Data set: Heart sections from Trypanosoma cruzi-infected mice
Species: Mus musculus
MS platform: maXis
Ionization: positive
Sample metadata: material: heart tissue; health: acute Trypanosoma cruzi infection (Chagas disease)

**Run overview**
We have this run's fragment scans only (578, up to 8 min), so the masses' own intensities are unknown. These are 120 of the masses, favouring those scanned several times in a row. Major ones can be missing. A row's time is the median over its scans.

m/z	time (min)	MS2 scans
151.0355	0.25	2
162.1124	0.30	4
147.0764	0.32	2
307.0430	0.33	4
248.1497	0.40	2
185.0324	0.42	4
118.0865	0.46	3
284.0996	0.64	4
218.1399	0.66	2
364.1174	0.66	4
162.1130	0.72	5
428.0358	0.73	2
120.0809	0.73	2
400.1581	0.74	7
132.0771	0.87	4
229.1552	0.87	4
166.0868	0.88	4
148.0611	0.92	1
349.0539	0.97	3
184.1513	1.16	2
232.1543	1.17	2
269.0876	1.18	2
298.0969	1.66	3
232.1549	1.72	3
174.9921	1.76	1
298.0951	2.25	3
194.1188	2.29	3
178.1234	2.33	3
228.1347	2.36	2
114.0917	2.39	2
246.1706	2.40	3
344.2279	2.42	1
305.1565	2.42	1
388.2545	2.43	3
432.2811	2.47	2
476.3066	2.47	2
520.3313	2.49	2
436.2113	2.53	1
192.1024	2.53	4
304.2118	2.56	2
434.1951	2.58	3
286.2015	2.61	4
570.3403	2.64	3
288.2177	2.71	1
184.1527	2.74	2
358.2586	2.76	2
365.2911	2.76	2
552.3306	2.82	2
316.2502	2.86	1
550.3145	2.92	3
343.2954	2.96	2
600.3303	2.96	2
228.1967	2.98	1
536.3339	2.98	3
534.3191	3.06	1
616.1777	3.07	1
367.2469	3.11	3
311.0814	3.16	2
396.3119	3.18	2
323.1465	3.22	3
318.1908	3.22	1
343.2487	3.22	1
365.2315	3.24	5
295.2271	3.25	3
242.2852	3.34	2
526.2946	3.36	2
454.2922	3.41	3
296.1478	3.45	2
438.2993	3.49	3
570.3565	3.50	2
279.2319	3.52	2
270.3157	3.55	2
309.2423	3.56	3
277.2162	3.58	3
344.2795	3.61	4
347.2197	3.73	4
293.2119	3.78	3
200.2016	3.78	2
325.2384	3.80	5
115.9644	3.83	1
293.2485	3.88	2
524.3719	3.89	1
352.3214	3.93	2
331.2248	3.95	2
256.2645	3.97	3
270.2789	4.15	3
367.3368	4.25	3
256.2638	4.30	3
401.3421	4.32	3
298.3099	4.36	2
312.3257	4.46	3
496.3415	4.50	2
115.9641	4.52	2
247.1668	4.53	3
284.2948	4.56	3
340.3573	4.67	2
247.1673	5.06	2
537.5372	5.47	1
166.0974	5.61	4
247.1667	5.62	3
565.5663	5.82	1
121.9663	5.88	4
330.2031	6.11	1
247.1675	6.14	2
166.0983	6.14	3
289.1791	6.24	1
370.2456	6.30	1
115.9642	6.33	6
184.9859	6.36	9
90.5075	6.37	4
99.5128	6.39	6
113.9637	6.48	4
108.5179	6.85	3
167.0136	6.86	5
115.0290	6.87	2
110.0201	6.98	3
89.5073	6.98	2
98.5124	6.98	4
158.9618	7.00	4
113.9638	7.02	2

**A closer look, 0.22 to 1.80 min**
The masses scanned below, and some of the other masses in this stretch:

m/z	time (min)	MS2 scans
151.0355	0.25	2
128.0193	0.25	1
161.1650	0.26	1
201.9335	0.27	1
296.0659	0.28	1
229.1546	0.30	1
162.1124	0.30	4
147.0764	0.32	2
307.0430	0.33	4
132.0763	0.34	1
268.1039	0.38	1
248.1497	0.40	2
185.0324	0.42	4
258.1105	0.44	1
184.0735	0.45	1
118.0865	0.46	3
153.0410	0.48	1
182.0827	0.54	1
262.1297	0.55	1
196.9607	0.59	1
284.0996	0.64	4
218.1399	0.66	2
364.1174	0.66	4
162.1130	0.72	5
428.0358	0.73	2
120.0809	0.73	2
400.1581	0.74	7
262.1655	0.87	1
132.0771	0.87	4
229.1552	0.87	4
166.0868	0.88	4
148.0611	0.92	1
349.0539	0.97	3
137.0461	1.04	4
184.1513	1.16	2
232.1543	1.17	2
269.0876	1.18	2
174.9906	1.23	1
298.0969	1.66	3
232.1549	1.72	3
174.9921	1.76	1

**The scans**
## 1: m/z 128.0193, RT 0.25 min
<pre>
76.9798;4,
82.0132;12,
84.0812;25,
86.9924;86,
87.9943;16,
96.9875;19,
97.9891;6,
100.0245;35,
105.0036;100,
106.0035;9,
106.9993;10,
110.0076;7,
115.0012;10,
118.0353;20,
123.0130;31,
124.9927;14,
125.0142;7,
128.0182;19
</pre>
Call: Probably not a sample metabolite as such: magnesium adduct ion, MgC3H6NO3+.

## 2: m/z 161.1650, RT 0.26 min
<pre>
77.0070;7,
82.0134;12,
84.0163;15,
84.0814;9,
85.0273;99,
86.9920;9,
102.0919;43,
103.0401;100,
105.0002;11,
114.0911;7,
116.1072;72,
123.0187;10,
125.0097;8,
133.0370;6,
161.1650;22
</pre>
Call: Neutral losses: C2H7N to 116.1072, C3H9N to 102.0919.

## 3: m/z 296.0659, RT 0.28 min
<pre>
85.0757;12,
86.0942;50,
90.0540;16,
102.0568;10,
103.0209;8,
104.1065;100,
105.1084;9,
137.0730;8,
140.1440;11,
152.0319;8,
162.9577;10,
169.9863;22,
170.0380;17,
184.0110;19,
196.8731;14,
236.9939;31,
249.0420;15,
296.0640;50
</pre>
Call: [M+K]+ of C8H20NO6P; best candidate, uncertain: Glycero-3-phosphocholine, C[N+](C)(C)CCOP(=O)([O-])OCC(O)CO.
Annotated peaks:
- 90.0540 C3H8NO2+
- 102.0568 C4H8NO2+
- 104.1065 C5H14NO+
- 162.9577 C2H5KO4P+
- 236.9939 C5H11KO6P+ (loss of C3H9N)
- 296.0640 precursor
Chance of each structure for C8H20NO6P [M+K]+:
- Glycero-3-phosphocholine, C[N+](C)(C)CCOP(=O)([O-])OCC(O)CO: 0.56
- other: 0.44

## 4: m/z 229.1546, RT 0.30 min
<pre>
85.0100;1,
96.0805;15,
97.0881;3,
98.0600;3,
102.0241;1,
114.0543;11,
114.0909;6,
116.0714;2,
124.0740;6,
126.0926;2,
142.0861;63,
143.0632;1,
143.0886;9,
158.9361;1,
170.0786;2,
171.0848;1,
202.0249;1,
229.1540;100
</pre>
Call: [M]+ of C11H21N2O3; best candidate, uncertain: Tmap, CC(C(=O)N1CCCC1C(=O)[O-])[N+](C)(C)C.
Annotated peaks:
- 96.0805 C6H10N+
- 98.0600 C5H8NO+
- 114.0543 C5H8NO2+
- 114.0909 C6H12NO+
- 142.0861 C7H12NO2+ (loss of C4H9NO)
- 229.1540 precursor
Chance of each structure:
- Tmap, CC(C(=O)N1CCCC1C(=O)[O-])[N+](C)(C)C as [M]+: 0.69
- C[N+](C)(C)CCC(=O)N1CCCC1C(=O)O as [M]+ (in silico): 0.03
- other: 0.28

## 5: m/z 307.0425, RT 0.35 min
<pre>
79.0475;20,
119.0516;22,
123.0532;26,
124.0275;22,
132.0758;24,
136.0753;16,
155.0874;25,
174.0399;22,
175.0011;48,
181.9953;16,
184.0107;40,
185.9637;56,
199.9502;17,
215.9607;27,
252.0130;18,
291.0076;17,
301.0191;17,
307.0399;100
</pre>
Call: Neutral losses: C5H8O4 to 175.0011.

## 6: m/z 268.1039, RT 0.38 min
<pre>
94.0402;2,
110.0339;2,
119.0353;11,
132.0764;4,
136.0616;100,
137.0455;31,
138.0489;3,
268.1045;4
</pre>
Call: [M+H]+ of C10H13N5O4, probably Adenosine, Nc1ncnc2c1ncn2C1OC(CO)C(O)C1O.
Annotated peaks:
- 136.0616 C5H6N5+ protonated adenine
- 137.0455 C5H5N4O+
- 268.1045 precursor
Chance of each structure for C10H13N5O4 [M+H]+:
- Adenosine, Nc1ncnc2c1ncn2C1OC(CO)C(O)C1O: 0.84
- other: 0.16

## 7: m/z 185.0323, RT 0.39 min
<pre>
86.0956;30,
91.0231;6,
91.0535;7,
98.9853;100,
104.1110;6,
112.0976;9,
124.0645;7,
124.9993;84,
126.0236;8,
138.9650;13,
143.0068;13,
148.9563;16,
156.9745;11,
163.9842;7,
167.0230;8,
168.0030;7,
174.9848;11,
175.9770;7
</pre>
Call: [M+K]+ of C5H10N2O3; best candidate, uncertain: Glutamine, NC(=O)CCC(N)C(=O)O. Another ion of the same compound would help confirm this.
Annotated peaks:
- 98.9853 C2H4KO2+ (loss of C3H6N2O)
- 124.9993 C4H6KO2+ (loss of CH4N2O)
- 167.0230 C5H8KN2O2+ (loss of H2O)

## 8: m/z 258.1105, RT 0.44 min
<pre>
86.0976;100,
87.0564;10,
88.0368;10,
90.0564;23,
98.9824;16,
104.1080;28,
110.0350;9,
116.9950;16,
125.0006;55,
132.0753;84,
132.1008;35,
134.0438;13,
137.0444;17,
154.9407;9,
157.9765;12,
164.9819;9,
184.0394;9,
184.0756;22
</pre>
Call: Best ion formula, uncertain: C8H21NO6P+. Likely class: Glycerophospholipids.
Annotated peaks:
- 86.0976 C5H12N+
- 90.0564 C3H8NO2+
- 104.1080 C5H14NO+
- 125.0006 C2H6O4P+
- 132.1008 C6H14NO2+
- 184.0394 C4H11NO5P+ (loss of C4H10O)
- 184.0756 C5H15NO4P+ (loss of C3H6O2)

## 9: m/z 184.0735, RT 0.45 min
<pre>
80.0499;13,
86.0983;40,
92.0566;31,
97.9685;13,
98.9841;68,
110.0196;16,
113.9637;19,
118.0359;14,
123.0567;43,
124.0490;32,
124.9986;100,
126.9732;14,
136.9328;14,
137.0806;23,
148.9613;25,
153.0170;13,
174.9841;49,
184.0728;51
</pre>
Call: Ion formula C5H15NO4P+; adduct and structure open.

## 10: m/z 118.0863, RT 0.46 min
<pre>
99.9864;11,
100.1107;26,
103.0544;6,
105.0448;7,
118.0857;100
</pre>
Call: Ion formula C5H12NO2+; adduct and structure open.

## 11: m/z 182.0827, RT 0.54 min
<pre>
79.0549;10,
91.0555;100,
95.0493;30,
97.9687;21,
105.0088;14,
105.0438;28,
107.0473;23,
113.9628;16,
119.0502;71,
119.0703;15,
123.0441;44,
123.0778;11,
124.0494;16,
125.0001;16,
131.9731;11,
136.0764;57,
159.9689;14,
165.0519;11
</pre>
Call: [M+H]+ of C9H11NO3, probably Tyrosine, NC(Cc1ccc(O)cc1)C(=O)O. Likely class: Carboxylic acids and derivatives.
Annotated peaks:
- 79.0549 C6H7+
- 91.0555 C7H7+ benzyl/tropylium
- 95.0493 C6H7O+ from *c1ccc(O)cc1
- 119.0502 C8H7O+ (loss of CH5NO2)
- 123.0441 C7H7O2+ (loss of C2H5NO)
- 136.0764 C8H10NO+ tyrosine immonium
Chance of each structure for C9H11NO3 [M+H]+:
- Tyrosine, NC(Cc1ccc(O)cc1)C(=O)O: 0.85
- other: 0.15

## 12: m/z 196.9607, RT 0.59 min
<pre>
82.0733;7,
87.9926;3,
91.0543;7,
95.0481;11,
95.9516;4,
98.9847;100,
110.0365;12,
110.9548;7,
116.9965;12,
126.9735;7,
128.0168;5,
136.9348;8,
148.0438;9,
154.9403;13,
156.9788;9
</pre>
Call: Reads as inorganic or metal-containing ion.

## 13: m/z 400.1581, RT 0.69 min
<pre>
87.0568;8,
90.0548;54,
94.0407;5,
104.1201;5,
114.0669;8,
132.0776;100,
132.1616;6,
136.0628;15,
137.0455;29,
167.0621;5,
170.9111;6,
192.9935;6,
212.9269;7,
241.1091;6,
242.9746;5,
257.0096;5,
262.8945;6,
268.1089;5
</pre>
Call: Low-mass fragments fit 90.0548 C3H8NO2+, 87.0568 C3H7N2O+.

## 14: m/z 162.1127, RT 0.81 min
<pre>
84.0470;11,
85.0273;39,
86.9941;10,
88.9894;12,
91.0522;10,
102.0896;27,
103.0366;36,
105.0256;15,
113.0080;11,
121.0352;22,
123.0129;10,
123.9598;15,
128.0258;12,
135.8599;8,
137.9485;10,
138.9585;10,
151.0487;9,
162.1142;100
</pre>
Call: Ion formula C7H16NO3+; adduct and structure open. Much of the strong signal is not assigned to this ion.

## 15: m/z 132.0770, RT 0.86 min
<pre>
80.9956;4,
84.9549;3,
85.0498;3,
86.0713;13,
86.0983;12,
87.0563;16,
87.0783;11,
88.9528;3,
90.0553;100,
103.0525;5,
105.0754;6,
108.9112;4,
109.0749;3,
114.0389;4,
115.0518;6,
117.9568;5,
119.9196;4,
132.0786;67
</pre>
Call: [M+H]+ of C4H9N3O2, probably Creatine, CN(CC(=O)O)C(=N)N. Likely class: Carboxylic acids and derivatives. This scan alone may not settle the call.
Annotated peaks:
- 86.0713 C3H8N3+ (loss of CH2O2)
- 87.0563 C3H7N2O+ (loss of CH3NO)
- 90.0553 C3H8NO2+ (loss of CH2N2)
- 115.0518 C4H7N2O2+ (loss of NH3)
- 132.0786 precursor
Chance of each structure for C4H9N3O2 [M+H]+:
- Creatine, CN(CC(=O)O)C(=N)N: 0.79
- 2-carbamimidamidopropanoic acid, CC(NC(=N)N)C(=O)O: 0.03
- other: 0.18

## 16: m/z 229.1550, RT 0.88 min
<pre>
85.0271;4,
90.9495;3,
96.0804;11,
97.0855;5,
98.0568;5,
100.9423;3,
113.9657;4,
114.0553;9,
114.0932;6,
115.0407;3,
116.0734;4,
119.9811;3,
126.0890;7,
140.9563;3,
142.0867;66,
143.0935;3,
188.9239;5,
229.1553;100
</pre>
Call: Ion C11H21N2O3+, likely [M+H]+ of C11H20N2O3; structure open. This scan alone may not settle the call.
Annotated peaks:
- 85.0271 C4H5O2+
- 96.0804 C6H10N+
- 114.0553 C5H8NO2+
- 114.0932 C6H12NO+
- 115.0407 C5H7O3+
- 142.0867 C7H12NO2+ (loss of C4H9NO)
- 229.1553 precursor

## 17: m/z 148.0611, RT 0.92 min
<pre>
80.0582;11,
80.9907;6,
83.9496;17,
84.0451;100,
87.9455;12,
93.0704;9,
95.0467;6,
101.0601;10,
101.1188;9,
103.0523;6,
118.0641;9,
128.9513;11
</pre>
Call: Ion C5H10NO4+, likely [M+H]+ of C5H9NO4; structure open.
Annotated peaks:
- 84.0451 C4H6NO+ (loss of CH2O2 + H2O)
Chance of each structure for C5H9NO4 [M+H]+:
- glutamic acid, NC(CCC(=O)O)C(=O)O: 0.33
- other: 0.67

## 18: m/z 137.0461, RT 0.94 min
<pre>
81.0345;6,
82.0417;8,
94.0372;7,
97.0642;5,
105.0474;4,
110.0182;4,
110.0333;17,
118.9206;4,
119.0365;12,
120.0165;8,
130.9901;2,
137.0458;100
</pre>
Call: Ion C5H5N4O+, likely [M+H]+ of C5H4N4O; structure open.

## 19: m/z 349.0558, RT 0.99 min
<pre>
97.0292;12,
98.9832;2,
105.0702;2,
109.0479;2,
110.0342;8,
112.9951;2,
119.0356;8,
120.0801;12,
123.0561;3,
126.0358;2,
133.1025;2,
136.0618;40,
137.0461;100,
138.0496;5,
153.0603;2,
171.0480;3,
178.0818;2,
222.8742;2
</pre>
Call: [M+H]+ of C10H13N4O8P; best candidate, uncertain: Inosine-5'-monophosphate, O=c1nc[nH]c2c1ncn2C1OC(COP(=O)(O)O)C(O)C1O. Likely class: Purine nucleotides.
Annotated peaks:
- 97.0292 C5H5O2+
- 110.0342 C4H4N3O+
- 120.0801 C8H10N+
- 136.0618 C4H10NO4+
Chance of each structure for C10H13N4O8P [M+H]+:
- Inosine-5'-monophosphate, O=c1nc[nH]c2c1ncn2C1OC(COP(=O)(O)O)C(O)C1O: 0.65
- other: 0.35

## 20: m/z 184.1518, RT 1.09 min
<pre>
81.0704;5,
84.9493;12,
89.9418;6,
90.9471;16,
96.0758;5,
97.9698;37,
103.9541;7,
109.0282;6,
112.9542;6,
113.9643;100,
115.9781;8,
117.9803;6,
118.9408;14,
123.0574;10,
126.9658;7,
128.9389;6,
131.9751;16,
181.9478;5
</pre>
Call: Reads as inorganic or metal-containing ion. This scan alone may not settle the call.

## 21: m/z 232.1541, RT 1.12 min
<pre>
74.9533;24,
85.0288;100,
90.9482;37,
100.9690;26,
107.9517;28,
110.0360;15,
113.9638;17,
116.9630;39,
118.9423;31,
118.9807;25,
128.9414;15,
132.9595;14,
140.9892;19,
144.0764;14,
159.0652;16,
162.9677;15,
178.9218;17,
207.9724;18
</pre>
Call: Best ion formula, uncertain: C11H22NO4+. Much of the strong signal is not assigned to this ion.

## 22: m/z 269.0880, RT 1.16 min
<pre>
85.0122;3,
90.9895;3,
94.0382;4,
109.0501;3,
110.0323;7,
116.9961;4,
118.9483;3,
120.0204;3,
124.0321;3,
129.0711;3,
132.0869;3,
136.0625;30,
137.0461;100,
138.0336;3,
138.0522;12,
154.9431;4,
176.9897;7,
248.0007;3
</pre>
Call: [M+H]+ of C10H12N4O5, probably Inosine, O=c1nc[nH]c2c1ncn2C1OC(CO)C(O)C1O. Likely class: Purine nucleosides.
Annotated peaks:
- 136.0625 C4H10NO4+
- 137.0461 C5H5N4O+ from *n1cnc2c(=O)nc[nH]c21
Chance of each structure for C10H12N4O5 [M+H]+:
- Inosine, O=c1nc[nH]c2c1ncn2C1OC(CO)C(O)C1O: 0.85
- other: 0.15

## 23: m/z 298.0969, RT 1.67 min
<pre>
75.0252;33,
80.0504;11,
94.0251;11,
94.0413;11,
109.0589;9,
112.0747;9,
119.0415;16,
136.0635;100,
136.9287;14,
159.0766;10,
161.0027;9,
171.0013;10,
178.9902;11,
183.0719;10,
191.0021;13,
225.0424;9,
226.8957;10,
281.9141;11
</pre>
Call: [M+H]+ of C11H15N5O3S; best candidate, uncertain: 5'-methylthioadenosine, CSCC1OC(n2cnc3c(N)ncnc32)C(O)C1O. Likely class: 5'-deoxyribonucleosides.
Annotated peaks:
- 75.0252 C3H7S+
- 80.0504 C5H6N+
- 94.0413 C4H4N3+
- 159.0766 C6H11N2O3+
- 161.0027 C4H5N2O3S+
- 225.0424 C8H9N4O2S+ (loss of C3H7NO)
Chance of each structure for C11H15N5O3S [M+H]+:
- 5'-methylthioadenosine, CSCC1OC(n2cnc3c(N)ncnc32)C(O)C1O: 0.56
- other: 0.44

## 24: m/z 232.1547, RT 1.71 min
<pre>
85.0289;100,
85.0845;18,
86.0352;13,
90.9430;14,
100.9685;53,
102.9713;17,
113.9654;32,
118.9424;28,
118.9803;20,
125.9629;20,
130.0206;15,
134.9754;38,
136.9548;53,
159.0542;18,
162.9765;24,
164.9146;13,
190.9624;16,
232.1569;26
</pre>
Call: Best ion formula, uncertain: C11H22NO4+. Much of the strong signal is not assigned to this ion.

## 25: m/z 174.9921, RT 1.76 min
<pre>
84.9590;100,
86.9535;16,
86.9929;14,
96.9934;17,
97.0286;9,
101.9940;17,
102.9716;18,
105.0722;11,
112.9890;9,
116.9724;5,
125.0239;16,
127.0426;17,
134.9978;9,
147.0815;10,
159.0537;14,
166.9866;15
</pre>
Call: Reads as inorganic or metal-containing ion. This scan alone may not settle the call.

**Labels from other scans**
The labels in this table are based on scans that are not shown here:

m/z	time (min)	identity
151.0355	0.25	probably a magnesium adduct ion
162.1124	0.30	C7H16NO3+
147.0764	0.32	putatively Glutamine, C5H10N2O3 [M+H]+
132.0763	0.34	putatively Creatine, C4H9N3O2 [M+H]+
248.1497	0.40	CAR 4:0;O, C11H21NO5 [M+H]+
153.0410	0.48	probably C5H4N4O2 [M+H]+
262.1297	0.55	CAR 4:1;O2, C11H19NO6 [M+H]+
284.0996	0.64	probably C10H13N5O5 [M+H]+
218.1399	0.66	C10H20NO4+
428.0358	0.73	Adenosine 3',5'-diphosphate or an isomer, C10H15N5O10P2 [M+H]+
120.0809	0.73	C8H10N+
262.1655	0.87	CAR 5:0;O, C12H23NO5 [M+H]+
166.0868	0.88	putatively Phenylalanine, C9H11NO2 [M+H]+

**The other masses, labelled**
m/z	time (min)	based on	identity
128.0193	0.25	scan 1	probably a magnesium adduct ion
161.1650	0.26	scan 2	unassigned
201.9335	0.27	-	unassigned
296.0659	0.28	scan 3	tentatively Glycero-3-phosphocholine, C8H20NO6P [M+K]+
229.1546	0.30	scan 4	tentatively Tmap, C11H21N2O3 [M]+
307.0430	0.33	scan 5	unassigned
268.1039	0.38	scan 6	likely Adenosine, C10H13N5O4 [M+H]+
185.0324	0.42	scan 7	tentatively Glutamine, C5H10N2O3 [M+K]+
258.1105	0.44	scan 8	tentatively C8H21NO6P+
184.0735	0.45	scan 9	probably C5H15NO4P+
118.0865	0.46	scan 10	probably C5H12NO2+
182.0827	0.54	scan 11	likely Tyrosine, C9H11NO3 [M+H]+
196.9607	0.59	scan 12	probably an inorganic or metal-containing ion
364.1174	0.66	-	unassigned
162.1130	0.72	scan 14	probably C7H16NO3+ (the spectrum may be mixed)
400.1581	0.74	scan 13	unassigned
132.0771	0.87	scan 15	likely Creatine, C4H9N3O2 [M+H]+
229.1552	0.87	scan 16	probably C11H20N2O3 [M+H]+
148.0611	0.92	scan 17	probably C5H9NO4 [M+H]+
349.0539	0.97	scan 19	tentatively Inosine-5'-monophosphate, C10H13N4O8P [M+H]+
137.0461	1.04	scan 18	probably C5H4N4O [M+H]+
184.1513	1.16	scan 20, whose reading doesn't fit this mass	unassigned
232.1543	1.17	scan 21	tentatively C11H22NO4+ (the spectrum may be mixed)
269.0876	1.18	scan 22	likely Inosine, C10H12N4O5 [M+H]+
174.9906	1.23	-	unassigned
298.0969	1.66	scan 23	tentatively 5'-methylthioadenosine, C11H15N5O3S [M+H]+
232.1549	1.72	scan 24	tentatively C11H22NO4+ (the spectrum may be mixed)
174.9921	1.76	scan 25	probably an inorganic or metal-containing ion